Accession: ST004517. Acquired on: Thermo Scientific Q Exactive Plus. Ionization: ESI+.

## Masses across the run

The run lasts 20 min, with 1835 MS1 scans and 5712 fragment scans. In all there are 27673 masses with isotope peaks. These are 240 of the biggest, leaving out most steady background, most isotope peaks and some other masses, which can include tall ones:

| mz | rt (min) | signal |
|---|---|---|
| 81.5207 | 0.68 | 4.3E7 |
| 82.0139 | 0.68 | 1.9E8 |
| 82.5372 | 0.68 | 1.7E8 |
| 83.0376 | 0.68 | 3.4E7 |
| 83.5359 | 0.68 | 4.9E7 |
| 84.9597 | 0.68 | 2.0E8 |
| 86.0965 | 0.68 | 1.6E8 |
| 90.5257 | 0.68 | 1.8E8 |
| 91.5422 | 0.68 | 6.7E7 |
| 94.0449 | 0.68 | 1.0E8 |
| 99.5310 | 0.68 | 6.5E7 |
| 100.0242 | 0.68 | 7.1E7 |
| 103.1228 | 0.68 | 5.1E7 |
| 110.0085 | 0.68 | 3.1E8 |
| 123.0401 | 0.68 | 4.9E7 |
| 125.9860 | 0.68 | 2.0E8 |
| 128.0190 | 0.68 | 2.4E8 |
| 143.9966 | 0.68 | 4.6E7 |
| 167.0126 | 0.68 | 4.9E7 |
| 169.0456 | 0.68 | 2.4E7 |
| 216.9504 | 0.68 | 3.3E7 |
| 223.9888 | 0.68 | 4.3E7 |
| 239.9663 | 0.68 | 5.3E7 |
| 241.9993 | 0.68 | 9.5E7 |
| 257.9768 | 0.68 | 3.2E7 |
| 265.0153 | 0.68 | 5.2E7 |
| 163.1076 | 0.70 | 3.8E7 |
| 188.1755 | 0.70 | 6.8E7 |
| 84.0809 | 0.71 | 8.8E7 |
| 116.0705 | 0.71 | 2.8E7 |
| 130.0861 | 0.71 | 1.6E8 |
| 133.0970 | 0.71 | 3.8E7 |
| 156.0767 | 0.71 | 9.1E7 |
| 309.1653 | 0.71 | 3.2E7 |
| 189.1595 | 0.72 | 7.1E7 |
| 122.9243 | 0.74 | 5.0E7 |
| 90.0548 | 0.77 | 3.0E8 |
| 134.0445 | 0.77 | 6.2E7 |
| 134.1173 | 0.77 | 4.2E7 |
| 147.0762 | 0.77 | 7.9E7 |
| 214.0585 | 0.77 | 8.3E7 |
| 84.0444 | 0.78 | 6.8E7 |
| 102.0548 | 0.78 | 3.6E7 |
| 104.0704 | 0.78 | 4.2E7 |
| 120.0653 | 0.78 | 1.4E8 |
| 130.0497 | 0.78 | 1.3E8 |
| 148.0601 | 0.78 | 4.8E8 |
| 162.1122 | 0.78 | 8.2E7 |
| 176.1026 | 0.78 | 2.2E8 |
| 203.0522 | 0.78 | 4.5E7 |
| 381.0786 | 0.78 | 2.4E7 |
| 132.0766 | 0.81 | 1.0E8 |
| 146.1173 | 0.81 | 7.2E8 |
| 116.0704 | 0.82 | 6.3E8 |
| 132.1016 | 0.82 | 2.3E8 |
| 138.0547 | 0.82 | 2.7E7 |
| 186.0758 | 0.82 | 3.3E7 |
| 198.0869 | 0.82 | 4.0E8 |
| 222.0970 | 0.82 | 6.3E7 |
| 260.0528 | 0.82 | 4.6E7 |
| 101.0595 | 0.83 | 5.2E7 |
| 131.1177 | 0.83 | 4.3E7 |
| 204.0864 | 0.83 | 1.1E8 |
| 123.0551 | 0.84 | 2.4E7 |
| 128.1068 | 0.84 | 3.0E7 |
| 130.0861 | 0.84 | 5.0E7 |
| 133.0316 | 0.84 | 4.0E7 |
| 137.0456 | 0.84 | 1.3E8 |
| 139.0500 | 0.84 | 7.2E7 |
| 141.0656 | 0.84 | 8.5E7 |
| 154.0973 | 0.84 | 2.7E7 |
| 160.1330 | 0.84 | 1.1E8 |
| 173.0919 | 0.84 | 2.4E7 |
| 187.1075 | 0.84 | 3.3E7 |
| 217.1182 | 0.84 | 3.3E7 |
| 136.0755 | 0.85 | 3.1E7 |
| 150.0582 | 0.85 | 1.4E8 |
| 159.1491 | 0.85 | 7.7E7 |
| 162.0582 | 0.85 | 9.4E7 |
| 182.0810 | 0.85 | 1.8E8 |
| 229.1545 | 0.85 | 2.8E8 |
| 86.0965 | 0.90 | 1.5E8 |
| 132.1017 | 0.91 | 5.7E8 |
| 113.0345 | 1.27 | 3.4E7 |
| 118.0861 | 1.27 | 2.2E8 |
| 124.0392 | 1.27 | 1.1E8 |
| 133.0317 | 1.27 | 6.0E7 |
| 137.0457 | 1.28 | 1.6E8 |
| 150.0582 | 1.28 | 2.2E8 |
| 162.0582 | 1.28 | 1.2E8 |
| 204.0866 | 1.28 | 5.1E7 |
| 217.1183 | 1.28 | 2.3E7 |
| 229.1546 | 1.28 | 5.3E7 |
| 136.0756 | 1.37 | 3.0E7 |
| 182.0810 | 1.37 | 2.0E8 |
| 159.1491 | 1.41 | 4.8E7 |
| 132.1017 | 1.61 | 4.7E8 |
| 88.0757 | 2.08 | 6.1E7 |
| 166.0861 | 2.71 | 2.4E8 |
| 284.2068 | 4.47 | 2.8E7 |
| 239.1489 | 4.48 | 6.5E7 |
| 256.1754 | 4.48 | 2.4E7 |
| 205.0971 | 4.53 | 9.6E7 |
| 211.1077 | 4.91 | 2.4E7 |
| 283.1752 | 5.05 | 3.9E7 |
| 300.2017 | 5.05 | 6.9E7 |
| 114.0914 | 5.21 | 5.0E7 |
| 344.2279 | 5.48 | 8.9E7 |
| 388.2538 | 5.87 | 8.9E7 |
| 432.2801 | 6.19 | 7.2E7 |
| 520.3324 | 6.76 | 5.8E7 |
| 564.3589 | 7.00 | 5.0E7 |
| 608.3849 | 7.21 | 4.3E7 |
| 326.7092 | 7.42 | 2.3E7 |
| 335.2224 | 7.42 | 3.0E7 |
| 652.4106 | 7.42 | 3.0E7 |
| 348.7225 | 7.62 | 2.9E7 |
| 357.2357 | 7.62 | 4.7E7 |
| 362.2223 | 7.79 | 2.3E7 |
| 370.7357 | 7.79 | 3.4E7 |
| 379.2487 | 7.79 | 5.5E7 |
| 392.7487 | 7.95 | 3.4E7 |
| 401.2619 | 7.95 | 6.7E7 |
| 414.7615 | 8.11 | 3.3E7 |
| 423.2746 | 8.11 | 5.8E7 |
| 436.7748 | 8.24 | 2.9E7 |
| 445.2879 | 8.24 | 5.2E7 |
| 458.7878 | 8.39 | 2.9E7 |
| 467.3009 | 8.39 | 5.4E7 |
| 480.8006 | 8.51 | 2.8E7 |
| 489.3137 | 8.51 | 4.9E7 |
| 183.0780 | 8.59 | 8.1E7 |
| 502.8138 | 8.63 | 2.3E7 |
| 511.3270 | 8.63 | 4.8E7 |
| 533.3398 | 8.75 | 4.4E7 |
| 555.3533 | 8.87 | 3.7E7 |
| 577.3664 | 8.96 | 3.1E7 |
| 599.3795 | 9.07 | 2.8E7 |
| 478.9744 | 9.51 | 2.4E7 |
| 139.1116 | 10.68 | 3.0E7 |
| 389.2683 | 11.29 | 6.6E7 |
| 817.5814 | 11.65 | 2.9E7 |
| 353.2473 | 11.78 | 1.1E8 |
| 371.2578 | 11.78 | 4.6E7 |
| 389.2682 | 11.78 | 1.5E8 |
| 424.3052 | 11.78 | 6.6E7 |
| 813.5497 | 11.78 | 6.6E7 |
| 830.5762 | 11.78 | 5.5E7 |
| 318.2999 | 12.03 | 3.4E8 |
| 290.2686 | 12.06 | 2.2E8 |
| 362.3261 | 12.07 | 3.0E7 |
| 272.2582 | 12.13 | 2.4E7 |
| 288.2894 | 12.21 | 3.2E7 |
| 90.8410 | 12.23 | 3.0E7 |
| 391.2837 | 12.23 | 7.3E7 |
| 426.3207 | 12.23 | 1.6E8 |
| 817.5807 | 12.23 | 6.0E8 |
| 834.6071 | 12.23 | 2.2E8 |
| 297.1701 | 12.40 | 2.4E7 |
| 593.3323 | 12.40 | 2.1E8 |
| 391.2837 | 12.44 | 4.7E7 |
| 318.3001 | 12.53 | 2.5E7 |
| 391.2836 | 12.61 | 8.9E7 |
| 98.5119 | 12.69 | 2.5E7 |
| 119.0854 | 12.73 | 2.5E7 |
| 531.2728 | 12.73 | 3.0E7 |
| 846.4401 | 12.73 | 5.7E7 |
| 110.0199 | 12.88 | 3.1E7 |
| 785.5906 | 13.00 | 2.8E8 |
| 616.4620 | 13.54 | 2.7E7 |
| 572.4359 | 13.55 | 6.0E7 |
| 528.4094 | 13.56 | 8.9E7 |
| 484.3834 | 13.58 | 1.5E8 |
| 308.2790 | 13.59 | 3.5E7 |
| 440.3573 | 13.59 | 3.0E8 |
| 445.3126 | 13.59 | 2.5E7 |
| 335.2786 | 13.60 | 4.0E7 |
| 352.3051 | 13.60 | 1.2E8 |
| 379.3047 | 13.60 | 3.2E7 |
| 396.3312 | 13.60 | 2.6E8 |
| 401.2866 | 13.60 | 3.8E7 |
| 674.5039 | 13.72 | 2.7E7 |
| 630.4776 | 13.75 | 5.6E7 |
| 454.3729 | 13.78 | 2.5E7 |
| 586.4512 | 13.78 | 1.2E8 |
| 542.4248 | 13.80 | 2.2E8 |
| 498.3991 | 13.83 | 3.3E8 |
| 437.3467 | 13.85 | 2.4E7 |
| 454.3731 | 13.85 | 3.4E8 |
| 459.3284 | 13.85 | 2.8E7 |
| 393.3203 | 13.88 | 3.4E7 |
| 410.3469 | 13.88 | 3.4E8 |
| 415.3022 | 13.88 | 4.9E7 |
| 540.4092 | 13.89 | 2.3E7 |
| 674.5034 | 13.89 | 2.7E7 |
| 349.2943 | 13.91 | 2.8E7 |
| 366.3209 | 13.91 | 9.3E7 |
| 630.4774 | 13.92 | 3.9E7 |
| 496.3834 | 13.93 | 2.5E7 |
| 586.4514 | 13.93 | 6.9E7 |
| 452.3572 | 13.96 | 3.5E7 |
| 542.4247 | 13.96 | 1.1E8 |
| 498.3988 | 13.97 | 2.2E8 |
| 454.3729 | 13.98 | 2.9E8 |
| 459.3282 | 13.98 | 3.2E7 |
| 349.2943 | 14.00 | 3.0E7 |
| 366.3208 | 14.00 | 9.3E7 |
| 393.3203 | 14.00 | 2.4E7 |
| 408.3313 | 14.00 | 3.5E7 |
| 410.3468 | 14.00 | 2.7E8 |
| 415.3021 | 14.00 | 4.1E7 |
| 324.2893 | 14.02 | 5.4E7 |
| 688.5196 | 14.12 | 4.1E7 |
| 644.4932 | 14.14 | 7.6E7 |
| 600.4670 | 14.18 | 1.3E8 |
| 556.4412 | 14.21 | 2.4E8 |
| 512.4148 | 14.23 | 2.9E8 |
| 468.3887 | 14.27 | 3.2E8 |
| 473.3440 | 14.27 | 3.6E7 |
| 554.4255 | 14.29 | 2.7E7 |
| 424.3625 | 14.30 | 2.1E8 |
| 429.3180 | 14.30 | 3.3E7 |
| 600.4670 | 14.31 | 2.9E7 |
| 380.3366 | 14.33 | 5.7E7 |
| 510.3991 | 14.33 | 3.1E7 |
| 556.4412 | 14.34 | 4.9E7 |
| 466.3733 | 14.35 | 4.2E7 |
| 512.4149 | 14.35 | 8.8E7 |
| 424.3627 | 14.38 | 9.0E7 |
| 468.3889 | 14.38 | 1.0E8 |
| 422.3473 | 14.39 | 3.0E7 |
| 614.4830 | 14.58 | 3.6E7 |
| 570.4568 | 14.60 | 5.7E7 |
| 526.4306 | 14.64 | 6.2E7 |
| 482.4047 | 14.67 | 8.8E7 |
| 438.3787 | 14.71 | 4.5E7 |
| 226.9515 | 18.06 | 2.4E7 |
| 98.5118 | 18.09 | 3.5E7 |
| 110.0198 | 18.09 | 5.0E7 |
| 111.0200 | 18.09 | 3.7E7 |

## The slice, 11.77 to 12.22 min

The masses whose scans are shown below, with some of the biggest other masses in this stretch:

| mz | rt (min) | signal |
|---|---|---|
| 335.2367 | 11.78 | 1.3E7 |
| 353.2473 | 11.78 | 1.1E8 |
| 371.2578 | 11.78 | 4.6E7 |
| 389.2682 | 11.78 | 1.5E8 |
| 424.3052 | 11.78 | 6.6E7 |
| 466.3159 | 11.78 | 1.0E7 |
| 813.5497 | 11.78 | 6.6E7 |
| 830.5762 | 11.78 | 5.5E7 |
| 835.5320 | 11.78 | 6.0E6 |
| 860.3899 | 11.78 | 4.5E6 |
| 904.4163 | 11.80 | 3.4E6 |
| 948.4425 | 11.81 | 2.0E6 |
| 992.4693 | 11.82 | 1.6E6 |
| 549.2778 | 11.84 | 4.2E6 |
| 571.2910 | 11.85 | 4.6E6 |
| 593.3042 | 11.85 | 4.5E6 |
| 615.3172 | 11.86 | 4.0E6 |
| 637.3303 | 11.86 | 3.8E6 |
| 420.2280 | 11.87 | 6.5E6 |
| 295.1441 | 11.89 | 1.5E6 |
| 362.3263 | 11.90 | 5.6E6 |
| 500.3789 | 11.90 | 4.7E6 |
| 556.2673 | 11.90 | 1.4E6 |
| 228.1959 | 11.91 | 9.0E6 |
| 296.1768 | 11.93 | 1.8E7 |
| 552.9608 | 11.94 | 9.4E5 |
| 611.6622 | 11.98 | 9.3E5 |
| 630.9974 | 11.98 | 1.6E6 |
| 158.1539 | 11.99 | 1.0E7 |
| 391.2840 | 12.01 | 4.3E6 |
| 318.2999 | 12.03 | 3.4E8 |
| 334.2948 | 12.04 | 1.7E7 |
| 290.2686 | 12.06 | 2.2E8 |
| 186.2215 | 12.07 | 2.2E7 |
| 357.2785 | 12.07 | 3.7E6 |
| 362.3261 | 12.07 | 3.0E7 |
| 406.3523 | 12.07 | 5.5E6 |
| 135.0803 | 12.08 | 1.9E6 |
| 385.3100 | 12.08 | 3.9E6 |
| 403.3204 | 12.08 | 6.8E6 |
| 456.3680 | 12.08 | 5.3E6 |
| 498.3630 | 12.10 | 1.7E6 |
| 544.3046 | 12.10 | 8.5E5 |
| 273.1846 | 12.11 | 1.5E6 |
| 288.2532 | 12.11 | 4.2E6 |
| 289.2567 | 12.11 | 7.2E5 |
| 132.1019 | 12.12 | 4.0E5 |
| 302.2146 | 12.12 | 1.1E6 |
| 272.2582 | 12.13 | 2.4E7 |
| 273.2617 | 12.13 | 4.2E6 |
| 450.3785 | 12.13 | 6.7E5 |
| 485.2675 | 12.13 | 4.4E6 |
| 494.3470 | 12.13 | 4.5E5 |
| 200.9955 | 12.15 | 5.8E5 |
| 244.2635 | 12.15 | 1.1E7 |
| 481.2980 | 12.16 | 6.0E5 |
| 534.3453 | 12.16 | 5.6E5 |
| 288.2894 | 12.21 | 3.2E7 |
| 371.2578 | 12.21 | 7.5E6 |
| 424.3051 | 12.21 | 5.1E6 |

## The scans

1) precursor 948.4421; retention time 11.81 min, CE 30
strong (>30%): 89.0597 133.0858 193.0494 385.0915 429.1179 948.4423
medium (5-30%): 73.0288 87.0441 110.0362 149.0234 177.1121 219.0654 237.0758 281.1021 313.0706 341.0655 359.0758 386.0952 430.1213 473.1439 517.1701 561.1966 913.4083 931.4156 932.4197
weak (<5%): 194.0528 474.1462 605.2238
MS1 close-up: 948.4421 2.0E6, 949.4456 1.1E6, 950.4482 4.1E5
Likely formula C44H66O21 ([M+NH4]+, ion C44H70NO21+). Estimated probability 0.78.
Peak assignments: 73.0288 = C3H5O2+ | 87.0441 = C4H7O2+ | 89.0597 = C4H9O2+ | 149.0234 = C8H5O3+ | 177.1121 = C8H17O4+ | 193.0494 = C10H9O4+ | 219.0654 = C12H11O4+ | 237.0758 = C12H13O5+ | 281.1021 = C14H17O6+ | 313.0706 = C17H13O6+ | 341.0655 = C18H13O7+ | 359.0758 = C18H15O8+ | 385.0915 = C20H17O8+ | 429.1179 = C22H21O9+ | 473.1439 = C24H25O10+ | 517.1701 = C26H29O11+ | 913.4083 = C44H65O20+ loss of H2O + NH3 | 931.4156 = C44H67O21+ loss of NH3 | 948.4423 = C44H70NO21+ precursor

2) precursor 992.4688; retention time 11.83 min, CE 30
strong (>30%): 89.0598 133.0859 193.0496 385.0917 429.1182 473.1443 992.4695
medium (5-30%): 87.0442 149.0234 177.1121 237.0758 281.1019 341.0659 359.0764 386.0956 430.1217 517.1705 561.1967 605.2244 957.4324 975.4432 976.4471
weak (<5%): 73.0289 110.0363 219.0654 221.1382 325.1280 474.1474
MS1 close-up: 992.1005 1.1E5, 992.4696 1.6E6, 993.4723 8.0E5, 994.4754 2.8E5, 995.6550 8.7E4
Likely formula C46H70O22 ([M+NH4]+, ion C46H74NO22+). Estimated probability 0.80.
Peak assignments: 73.0289 = C3H5O2+ | 87.0442 = C4H7O2+ | 89.0598 = C4H9O2+ | 149.0234 = C8H5O3+ | 177.1121 = C8H17O4+ | 193.0496 = C10H9O4+ | 219.0654 = C12H11O4+ | 221.1382 = C10H21O5+ | 237.0758 = C12H13O5+ | 281.1019 = C14H17O6+ | 341.0659 = C18H13O7+ | 359.0764 = C18H15O8+ | 385.0917 = C20H17O8+ | 429.1182 = C22H21O9+ | 473.1443 = C24H25O10+ | 517.1705 = C26H29O11+ | 957.4324 = C46H69O21+ loss of H2O + NH3 | 975.4432 = C46H71O22+ loss of NH3 | 992.4695 = C46H74NO22+ precursor

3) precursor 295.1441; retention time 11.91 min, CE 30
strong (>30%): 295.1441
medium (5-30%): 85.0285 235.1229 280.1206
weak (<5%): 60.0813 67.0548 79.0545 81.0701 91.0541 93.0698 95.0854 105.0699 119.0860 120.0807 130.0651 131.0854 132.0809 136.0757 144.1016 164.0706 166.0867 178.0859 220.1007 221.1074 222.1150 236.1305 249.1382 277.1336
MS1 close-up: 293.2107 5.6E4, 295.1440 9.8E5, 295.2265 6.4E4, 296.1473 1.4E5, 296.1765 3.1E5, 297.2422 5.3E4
Composition C18H19N2O2+; not identified further. Estimated probability 0.97. Likely class: Indoles and derivatives. This scan alone may not settle the call.
Peak assignments: 60.0813 = C3H10N+ | 67.0548 = C5H7+ | 79.0545 = C6H7+ | 81.0701 = C6H9+ | 85.0285 = C4H5O2+ | 91.0541 = C7H7+ | 93.0698 = C7H9+ | 95.0854 = C7H11+ | 105.0699 = C8H9+ | 119.0860 = C9H11+ | 120.0807 = C8H10N+ | 130.0651 = C9H8N+ | 131.0854 = C10H11+ | 132.0809 = C9H10N+ | 136.0757 = C8H10NO+ | 164.0706 = C9H10NO2+ | 166.0867 = C9H12NO2+ | 178.0859 = C10H12NO2+ | 221.1074 = C15H13N2+ loss of C3H6O2 | 222.1150 = C15H14N2+• | 235.1229 = C16H15N2+ loss of C2H4O2 | 236.1305 = C16H16N2+• | 249.1382 = C17H17N2+ loss of CH2O2 | 277.1336 = C18H17N2O+ loss of H2O | 280.1206 = C17H16N2O2+• | 295.1441 = C18H19N2O2+ precursor

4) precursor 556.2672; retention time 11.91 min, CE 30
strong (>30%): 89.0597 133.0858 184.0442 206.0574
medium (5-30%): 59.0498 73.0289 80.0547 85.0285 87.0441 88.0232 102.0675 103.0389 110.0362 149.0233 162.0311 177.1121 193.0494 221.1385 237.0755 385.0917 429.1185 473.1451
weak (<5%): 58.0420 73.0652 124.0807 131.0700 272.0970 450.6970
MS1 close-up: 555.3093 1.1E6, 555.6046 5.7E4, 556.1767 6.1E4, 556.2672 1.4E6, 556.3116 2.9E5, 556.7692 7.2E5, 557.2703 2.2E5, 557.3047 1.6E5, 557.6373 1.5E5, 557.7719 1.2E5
Candidate ion formulas, none certain: C27H43NO9P+ 0.33. By mass alone: 103.0389 C4H7O3+, 89.0597 C4H9O2+, 87.0441 C4H7O2+, 85.0285 C4H5O2+, 73.0289 C3H5O2+, 59.0498 C3H7O+. Often a marker: 89.0597 (polyethylene glycol unit); isomers are possible.

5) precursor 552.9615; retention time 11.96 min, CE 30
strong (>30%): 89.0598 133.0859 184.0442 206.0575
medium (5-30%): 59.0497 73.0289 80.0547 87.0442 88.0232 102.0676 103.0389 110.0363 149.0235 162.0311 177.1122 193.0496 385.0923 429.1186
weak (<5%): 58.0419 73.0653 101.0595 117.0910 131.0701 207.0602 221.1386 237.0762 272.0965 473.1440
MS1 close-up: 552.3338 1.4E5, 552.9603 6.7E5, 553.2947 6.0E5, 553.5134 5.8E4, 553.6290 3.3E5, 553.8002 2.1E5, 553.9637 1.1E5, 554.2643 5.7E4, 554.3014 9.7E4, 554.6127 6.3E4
Candidate ion formulas, none certain: C13H15O20P2+ 0.12. By mass alone: 103.0389 C4H7O3+, 89.0598 C4H9O2+, 87.0442 C4H7O2+, 73.0289 C3H5O2+, 59.0497 C3H7O+. Often a marker: 89.0598 (polyethylene glycol unit); isomers are possible. The spectrum may be mixed.

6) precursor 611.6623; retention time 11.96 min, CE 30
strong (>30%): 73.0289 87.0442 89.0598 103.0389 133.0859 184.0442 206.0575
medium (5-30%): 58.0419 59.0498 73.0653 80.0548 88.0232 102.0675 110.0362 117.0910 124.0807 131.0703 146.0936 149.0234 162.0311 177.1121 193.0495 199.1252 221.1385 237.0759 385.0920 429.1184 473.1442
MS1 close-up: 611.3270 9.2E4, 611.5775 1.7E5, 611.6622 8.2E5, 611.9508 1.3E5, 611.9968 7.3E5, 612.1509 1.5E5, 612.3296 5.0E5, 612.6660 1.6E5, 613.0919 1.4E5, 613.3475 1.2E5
By mass alone: 131.0703 C6H11O3+, 117.0910 C6H13O2+, 103.0389 C4H7O3+, 89.0598 C4H9O2+, 87.0442 C4H7O2+, 73.0653 C4H9O+, 73.0289 C3H5O2+, 59.0498 C3H7O+. Often a marker: 89.0598 (polyethylene glycol unit); isomers are possible. The spectrum may be mixed.

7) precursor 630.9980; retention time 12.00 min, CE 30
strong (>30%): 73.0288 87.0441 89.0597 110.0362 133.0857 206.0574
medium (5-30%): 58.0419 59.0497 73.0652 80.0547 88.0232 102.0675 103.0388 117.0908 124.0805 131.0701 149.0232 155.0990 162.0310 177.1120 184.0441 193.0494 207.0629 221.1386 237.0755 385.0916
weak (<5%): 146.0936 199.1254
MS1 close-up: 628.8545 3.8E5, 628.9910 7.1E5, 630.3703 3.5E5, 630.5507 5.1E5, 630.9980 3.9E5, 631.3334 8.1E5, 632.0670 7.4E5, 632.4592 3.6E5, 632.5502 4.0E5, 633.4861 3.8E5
By mass alone: 131.0701 C6H11O3+, 117.0908 C6H13O2+, 103.0388 C4H7O3+, 89.0597 C4H9O2+, 87.0441 C4H7O2+, 73.0652 C4H9O+, 73.0288 C3H5O2+, 59.0497 C3H7O+. Often a marker: 89.0597 (polyethylene glycol unit); isomers are possible. The spectrum may be mixed.

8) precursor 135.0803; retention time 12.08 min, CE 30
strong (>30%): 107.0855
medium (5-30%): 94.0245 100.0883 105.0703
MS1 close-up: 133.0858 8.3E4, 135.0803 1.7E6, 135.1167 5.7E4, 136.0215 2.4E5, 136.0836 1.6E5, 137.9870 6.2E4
Likely formula C9H10O ([M+H]+, ion C9H11O+). Estimated probability 0.71.
Candidates for C9H10O [M+H]+, with the chance of each: 2,4-Dimethylbenzaldehyde, Cc1ccc(C=O)c(C)c1: 26% | spiro[cyclopropane-1,5'-tricyclo[2.2.1.02,6]heptane]-3'-one, O=C1C2C3CC1C1(CC1)C32: 5% | not listed: 69%
Peak assignments: 105.0703 = C8H9+ loss of CH2O | 107.0855 = C8H11+ loss of CO

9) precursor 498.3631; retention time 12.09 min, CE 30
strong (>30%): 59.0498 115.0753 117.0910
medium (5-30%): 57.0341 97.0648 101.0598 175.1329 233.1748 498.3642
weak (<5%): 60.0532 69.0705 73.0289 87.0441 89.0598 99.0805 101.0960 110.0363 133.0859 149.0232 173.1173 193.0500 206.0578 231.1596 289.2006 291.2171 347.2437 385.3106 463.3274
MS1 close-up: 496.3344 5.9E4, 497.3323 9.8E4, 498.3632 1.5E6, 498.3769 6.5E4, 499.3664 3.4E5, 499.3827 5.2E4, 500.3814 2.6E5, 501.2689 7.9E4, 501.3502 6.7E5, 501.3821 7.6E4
Likely formula C24H48O9 ([M+NH4]+, ion C24H52NO9+). Estimated probability 0.86. Likely class: Organooxygen compounds.
Peak assignments: 57.0341 = C3H5O+ | 59.0498 = C3H7O+ | 89.0598 = C4H9O2+ | 97.0648 = C6H9O+ | 101.0598 = C5H9O2+ | 115.0753 = C6H11O2+ | 117.0910 = C6H13O2+ | 175.1329 = C9H19O3+ | 231.1596 = C12H23O4+ | 233.1748 = C12H25O4+ | 498.3642 = C24H52NO9+ precursor

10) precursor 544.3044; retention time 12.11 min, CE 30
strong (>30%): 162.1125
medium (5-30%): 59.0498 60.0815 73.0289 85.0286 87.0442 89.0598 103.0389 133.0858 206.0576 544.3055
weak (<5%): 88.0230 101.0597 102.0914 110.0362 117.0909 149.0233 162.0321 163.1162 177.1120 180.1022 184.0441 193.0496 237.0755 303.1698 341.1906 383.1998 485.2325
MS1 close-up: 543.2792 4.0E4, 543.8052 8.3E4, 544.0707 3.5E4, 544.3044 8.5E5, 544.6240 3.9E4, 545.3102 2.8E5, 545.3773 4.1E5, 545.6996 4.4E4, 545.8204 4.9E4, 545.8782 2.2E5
Candidate ion formulas, none certain: C34H42NO5+ 0.31. By mass alone: 162.1125 C7H16NO3+, 103.0389 C4H7O3+, 89.0598 C4H9O2+, 87.0442 C4H7O2+, 85.0286 C4H5O2+, 73.0289 C3H5O2+, 59.0498 C3H7O+.

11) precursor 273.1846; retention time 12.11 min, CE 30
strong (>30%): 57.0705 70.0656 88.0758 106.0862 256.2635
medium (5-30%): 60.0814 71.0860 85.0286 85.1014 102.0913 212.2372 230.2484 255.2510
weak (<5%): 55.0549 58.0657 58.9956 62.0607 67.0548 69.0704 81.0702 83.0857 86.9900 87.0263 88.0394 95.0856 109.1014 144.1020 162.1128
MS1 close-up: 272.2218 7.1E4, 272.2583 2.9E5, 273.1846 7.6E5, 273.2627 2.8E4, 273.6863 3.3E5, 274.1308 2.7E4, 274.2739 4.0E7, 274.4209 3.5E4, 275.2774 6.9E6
By mass alone: 85.1014 C6H13+, 85.0286 C4H5O2+, 71.0860 C5H11+, 70.0656 C4H8N+, 60.0814 C3H10N+, 57.0705 C4H9+. Often a marker: 85.0286 (the acylcarnitine marker), 70.0656 (proline immonium); isomers are possible.

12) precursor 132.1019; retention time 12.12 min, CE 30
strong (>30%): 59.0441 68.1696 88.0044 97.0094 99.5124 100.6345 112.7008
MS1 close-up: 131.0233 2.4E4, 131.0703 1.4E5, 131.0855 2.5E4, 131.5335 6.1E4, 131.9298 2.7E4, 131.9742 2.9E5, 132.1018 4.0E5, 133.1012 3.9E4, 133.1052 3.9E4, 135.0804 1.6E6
Composition C6H14NO2+; not identified further. Much of the strong signal is not assigned to this ion.

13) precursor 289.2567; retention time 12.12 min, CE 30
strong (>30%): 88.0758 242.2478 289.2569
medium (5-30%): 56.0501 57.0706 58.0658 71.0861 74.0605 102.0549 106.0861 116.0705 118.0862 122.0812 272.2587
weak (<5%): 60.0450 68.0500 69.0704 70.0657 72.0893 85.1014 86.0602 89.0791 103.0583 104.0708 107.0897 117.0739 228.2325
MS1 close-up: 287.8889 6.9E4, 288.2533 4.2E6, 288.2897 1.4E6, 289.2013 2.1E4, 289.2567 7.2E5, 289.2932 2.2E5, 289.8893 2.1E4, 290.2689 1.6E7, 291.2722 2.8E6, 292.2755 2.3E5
Tentatively CCCCCCCCCCCCCNC(CO)C(=O)O or a related isomer (C16H33NO3, [M+H]+). What was isolated is the M+1 isotope of that ion. Estimated probability 0.64.

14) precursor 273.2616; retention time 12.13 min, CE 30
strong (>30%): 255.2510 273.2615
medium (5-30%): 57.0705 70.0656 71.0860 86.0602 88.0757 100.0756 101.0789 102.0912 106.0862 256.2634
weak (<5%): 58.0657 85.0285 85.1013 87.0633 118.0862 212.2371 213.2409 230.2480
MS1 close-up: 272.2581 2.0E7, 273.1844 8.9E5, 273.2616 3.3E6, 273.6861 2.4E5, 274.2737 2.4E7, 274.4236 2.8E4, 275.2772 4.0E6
Composition C16H34NO2+; not identified further. What was isolated is the M+1 isotope of that ion.

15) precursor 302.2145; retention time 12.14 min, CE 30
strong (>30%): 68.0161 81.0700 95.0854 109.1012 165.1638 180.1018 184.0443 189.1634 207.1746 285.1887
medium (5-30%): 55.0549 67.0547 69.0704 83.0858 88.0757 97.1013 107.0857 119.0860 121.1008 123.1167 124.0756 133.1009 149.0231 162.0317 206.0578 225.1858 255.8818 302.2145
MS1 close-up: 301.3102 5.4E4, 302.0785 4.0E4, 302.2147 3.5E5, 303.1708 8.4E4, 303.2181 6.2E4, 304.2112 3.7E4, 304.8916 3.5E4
Composition C16H32NO2S+; not identified further. This scan alone may not settle the call. Estimated probability 0.95.
Peak assignments: 55.0549 = C4H7+ | 67.0547 = C5H7+ | 69.0704 = C5H9+ | 81.0700 = C6H9+ | 83.0858 = C6H11+ | 88.0757 = C4H10NO+ | 95.0854 = C7H11+ | 97.1013 = C7H13+ | 107.0857 = C8H11+ | 109.1012 = C8H13+ | 119.0860 = C9H11+ | 121.1008 = C9H13+ | 123.1167 = C9H15+ | 124.0756 = C7H10NO+ | 165.1638 = C12H21+ | 189.1634 = C14H21+ | 207.1746 = C14H23O+ | 225.1858 = C14H25O2+ loss of C2H7NS | 285.1887 = C16H29O2S+ loss of NH3 | 302.2145 = C16H32NO2S+ precursor

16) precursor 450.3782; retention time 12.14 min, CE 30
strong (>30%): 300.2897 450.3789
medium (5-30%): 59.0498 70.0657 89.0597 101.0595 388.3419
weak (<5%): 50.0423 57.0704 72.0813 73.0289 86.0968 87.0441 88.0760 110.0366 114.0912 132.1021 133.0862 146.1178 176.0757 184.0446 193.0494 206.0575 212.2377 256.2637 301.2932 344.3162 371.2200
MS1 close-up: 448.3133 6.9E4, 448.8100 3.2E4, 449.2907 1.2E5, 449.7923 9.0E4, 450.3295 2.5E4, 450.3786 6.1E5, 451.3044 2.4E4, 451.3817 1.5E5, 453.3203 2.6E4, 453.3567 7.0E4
Tentatively CCCCCCCCCCCCN(CCOCCOCCO)CCOCCOCCO or a related isomer (C24H51NO6, [M+H]+). This scan alone may not settle the call. Estimated probability 0.51.
Candidates for C24H51NO6 [M+H]+, with the chance of each: CCCCCCCCCCCCN(CCOCCOCCO)CCOCCOCCO: 36% | CCCCCCCCCCCCN(CCOCCO)CCOCCOCCOCCO (in silico): 4% | not listed: 60%
Peak assignments: 57.0704 = C4H9+ | 59.0498 = C3H7O+ | 70.0657 = C4H8N+ | 72.0813 = C4H10N+ | 73.0289 = C3H5O2+ | 86.0968 = C5H12N+ | 87.0441 = C4H7O2+ | 88.0760 = C4H10NO+ | 101.0595 = C5H9O2+ | 110.0366 = C6H6O2+• | 114.0912 = C6H12NO+ | 132.1021 = C6H14NO2+ | 146.1178 = C7H16NO2+ | 212.2377 = C14H30N+ | 256.2637 = C16H34NO+ | 300.2897 = C18H38NO2+ | 344.3162 = C20H42NO3+ | 388.3419 = C22H46NO4+ loss of C2H6O2 | 450.3789 = C24H52NO6+ precursor

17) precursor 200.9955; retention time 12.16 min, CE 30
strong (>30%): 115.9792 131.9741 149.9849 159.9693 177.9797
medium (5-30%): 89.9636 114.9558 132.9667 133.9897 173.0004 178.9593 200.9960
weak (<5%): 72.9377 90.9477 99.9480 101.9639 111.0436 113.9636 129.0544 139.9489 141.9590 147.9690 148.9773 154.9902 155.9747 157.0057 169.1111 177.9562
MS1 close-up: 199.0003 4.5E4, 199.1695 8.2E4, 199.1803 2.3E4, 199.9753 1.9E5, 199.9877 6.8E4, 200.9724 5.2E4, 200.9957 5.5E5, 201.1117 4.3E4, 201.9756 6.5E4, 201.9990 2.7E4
Likely inorganic or metal-containing ion. Estimated probability 0.80.

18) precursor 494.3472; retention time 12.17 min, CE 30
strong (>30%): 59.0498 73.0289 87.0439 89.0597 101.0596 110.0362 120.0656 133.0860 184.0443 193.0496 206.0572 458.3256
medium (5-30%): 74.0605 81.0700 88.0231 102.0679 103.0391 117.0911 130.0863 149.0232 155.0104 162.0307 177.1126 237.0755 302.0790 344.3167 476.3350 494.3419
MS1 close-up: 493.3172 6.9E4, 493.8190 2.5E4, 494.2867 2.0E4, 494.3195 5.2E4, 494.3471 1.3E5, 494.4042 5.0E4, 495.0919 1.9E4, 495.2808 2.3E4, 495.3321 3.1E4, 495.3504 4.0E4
Likely formula C28H47NO6 ([M+H]+, ion C28H48NO6+). Estimated probability 0.76. Likely class: Steroids and steroid derivatives. The spectrum may be mixed.
Peak assignments: 59.0498 = C3H7O+ | 73.0289 = C3H5O2+ | 74.0605 = C3H8NO+ | 81.0700 = C6H9+ | 87.0439 = C4H7O2+ | 101.0596 = C5H9O2+ | 103.0391 = C4H7O3+ | 110.0362 = C6H6O2+• | 117.0911 = C6H13O2+ | 120.0656 = C4H10NO3+ | 130.0863 = C6H12NO2+ | 149.0232 = C8H5O3+ | 162.0307 = C9H6O3+• | 193.0496 = C10H9O4+ | 206.0572 = C11H10O4+• | 237.0755 = C12H13O5+ | 344.3167 = C20H42NO3+ | 458.3256 = C28H44NO4+ loss of 2 H2O | 476.3350 = C28H46NO5+ loss of H2O | 494.3419 = C28H48NO6+ precursor

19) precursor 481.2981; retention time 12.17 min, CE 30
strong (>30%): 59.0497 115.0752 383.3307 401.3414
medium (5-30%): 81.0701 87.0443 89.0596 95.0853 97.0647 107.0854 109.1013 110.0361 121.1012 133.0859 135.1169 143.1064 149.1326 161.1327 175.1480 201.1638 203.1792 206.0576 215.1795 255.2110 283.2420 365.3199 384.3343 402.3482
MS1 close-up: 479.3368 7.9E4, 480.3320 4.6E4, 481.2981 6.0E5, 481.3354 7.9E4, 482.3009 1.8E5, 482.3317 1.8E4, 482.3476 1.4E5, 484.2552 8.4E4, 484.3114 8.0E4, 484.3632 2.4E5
Tentative composition C27H45O5S+. The call may need more than this one scan. Estimated probability 0.70.
Peak assignments: 59.0497 = C3H7O+ | 81.0701 = C6H9+ | 87.0443 = C4H7O2+ | 95.0853 = C7H11+ | 97.0647 = C6H9O+ | 107.0854 = C8H11+ | 109.1013 = C8H13+ | 110.0361 = C6H6O2+• | 115.0752 = C6H11O2+ | 121.1012 = C9H13+ | 135.1169 = C10H15+ | 143.1064 = C8H15O2+ | 149.1326 = C11H17+ | 161.1327 = C12H17+ | 175.1480 = C13H19+ | 201.1638 = C15H21+ | 203.1792 = C15H23+ | 206.0576 = C11H10O4+• | 215.1795 = C16H23+ | 255.2110 = C19H27+ | 283.2420 = C21H31+ | 383.3307 = C27H43O+ loss of H2O4S | 401.3414 = C27H45O2+ loss of SO3

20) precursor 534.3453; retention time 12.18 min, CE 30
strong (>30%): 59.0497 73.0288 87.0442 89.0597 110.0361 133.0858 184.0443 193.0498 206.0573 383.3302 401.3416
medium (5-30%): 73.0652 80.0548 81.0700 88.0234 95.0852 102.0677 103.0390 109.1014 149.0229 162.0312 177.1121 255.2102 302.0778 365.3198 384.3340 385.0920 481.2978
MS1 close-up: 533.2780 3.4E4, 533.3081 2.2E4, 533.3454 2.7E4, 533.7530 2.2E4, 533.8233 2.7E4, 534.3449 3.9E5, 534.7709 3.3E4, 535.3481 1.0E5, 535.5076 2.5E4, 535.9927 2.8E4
Tentative composition C27H52NO7S+. This scan alone may not settle the call. Estimated probability 0.90.
Peak assignments: 59.0497 = C3H7O+ | 73.0288 = C3H5O2+ | 73.0652 = C4H9O+ | 81.0700 = C6H9+ | 87.0442 = C4H7O2+ | 95.0852 = C7H11+ | 103.0390 = C4H7O3+ | 109.1014 = C8H13+ | 110.0361 = C6H6O2+• | 149.0229 = C8H5O3+ | 162.0312 = C9H6O3+• | 184.0443 = C4H10NO7+ | 193.0498 = C10H9O4+ | 206.0573 = C11H10O4+• | 255.2102 = C19H27+ | 481.2978 = C27H45O5S+ loss of 2 H2O + NH3

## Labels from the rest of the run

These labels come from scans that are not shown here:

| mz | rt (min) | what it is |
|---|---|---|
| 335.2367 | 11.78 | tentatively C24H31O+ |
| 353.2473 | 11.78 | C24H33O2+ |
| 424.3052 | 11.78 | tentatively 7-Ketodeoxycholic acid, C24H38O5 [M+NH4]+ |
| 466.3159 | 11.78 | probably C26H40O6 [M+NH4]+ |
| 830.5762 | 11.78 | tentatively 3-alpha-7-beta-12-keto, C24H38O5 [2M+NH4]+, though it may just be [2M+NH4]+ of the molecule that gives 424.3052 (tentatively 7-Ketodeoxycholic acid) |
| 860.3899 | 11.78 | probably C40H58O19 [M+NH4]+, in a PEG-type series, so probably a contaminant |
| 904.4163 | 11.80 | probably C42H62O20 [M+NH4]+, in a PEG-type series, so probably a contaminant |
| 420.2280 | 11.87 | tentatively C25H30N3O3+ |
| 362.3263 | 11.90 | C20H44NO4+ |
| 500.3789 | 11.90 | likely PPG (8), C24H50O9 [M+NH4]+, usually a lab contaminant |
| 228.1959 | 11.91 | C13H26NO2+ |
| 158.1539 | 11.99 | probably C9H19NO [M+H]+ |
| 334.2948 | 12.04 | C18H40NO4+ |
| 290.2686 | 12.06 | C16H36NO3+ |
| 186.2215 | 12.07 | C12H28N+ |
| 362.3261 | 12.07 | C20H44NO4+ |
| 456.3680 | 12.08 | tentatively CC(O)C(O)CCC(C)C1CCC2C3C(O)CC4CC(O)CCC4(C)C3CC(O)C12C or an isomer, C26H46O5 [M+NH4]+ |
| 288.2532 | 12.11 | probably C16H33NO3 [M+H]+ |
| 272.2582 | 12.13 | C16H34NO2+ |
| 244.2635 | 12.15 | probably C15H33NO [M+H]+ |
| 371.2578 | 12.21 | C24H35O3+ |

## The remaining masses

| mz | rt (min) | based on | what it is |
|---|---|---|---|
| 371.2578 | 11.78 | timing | probably [M+H-2H2O]+ of the molecule that gives 424.3052 (tentatively 7-Ketodeoxycholic acid) |
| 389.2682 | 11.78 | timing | probably [M+H-H2O]+ of the molecule that gives 424.3052 (tentatively 7-Ketodeoxycholic acid) |
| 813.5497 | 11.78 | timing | probably [2M+H]+ of the molecule that gives 424.3052 (tentatively 7-Ketodeoxycholic acid) |
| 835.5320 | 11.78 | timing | probably [2M+Na]+ of the molecule that gives 424.3052 (tentatively 7-Ketodeoxycholic acid) |
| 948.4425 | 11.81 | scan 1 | probably C44H66O21 [M+NH4]+ |
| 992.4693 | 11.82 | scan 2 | probably C46H70O22 [M+NH4]+ |
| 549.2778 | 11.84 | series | likely a PEG-type polymer or detergent, in a series with steps of C2H4O |
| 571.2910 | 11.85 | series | likely a PEG-type polymer or detergent, in a series with steps of C2H4O |
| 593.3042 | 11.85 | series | likely a PEG-type polymer or detergent, in a series with steps of C2H4O |
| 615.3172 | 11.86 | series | likely a PEG-type polymer or detergent, in a series with steps of C2H4O |
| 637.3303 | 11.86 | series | likely a PEG-type polymer or detergent, in a series with steps of C2H4O |
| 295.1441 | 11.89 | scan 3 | probably C18H19N2O2+ |
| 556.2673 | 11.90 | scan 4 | not assigned |
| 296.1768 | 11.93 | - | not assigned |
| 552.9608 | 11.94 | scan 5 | not assigned |
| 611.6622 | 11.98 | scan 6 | not assigned |
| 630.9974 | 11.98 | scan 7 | not assigned |
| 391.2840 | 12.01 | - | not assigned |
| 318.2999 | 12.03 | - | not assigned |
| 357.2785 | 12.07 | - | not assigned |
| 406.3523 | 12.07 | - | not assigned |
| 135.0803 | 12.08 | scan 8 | probably C9H10O [M+H]+ |
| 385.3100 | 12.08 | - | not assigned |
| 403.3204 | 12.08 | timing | probably [M+H-2H2O]+ of the molecule that gives 456.3680 (C26H46O5) |
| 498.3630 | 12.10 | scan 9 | probably C24H48O9 [M+NH4]+ |
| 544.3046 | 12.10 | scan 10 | not assigned |
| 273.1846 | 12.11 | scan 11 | not assigned |
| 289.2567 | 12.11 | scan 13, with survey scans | probably an isotope peak of 288.2532 |
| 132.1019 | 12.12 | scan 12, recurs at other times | probably C6H14NO2+ (the spectrum may be mixed) (perhaps background, or a peak's tail) |
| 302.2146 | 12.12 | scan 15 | probably C16H32NO2S+ |
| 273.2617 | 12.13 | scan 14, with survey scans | probably an isotope peak of 272.2582 |
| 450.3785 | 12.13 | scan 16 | tentatively CCCCCCCCCCCCN(CCOCCOCCO)CCOCCOCCO or an isomer, C24H51NO6 [M+H]+, usually a lab contaminant |
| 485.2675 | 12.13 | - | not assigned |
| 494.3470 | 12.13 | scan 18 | probably C28H47NO6 [M+H]+ (the spectrum may be mixed) |
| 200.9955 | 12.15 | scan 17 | probably an inorganic or metal-containing ion |
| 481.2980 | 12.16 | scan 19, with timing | C27H45O5S+, probably an in-source fragment of the molecule that gives 534.3453 (tentatively C27H52NO7S+) |
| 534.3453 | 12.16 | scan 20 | tentatively C27H52NO7S+ |
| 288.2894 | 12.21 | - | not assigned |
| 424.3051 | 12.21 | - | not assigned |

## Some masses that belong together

- At 11.78 min, 5 masses probably come from one molecule, tentatively 7-Ketodeoxycholic acid (C24H38O5): 424.3052 [M+NH4]+, 389.2682 [M+H-H2O]+, 371.2578 [M+H-2H2O]+, 813.5497 [2M+H]+ and 835.5320 [2M+Na]+.
- At 12.08 min, 2 masses probably come from one molecule, tentatively CC(O)C(O)CCC(C)C1CCC2C3C(O)CC4CC(O)CCC4(C)C3CC(O)C12C or an isomer (C26H46O5): 456.3680 [M+NH4]+ and 403.3204 [M+H-2H2O]+.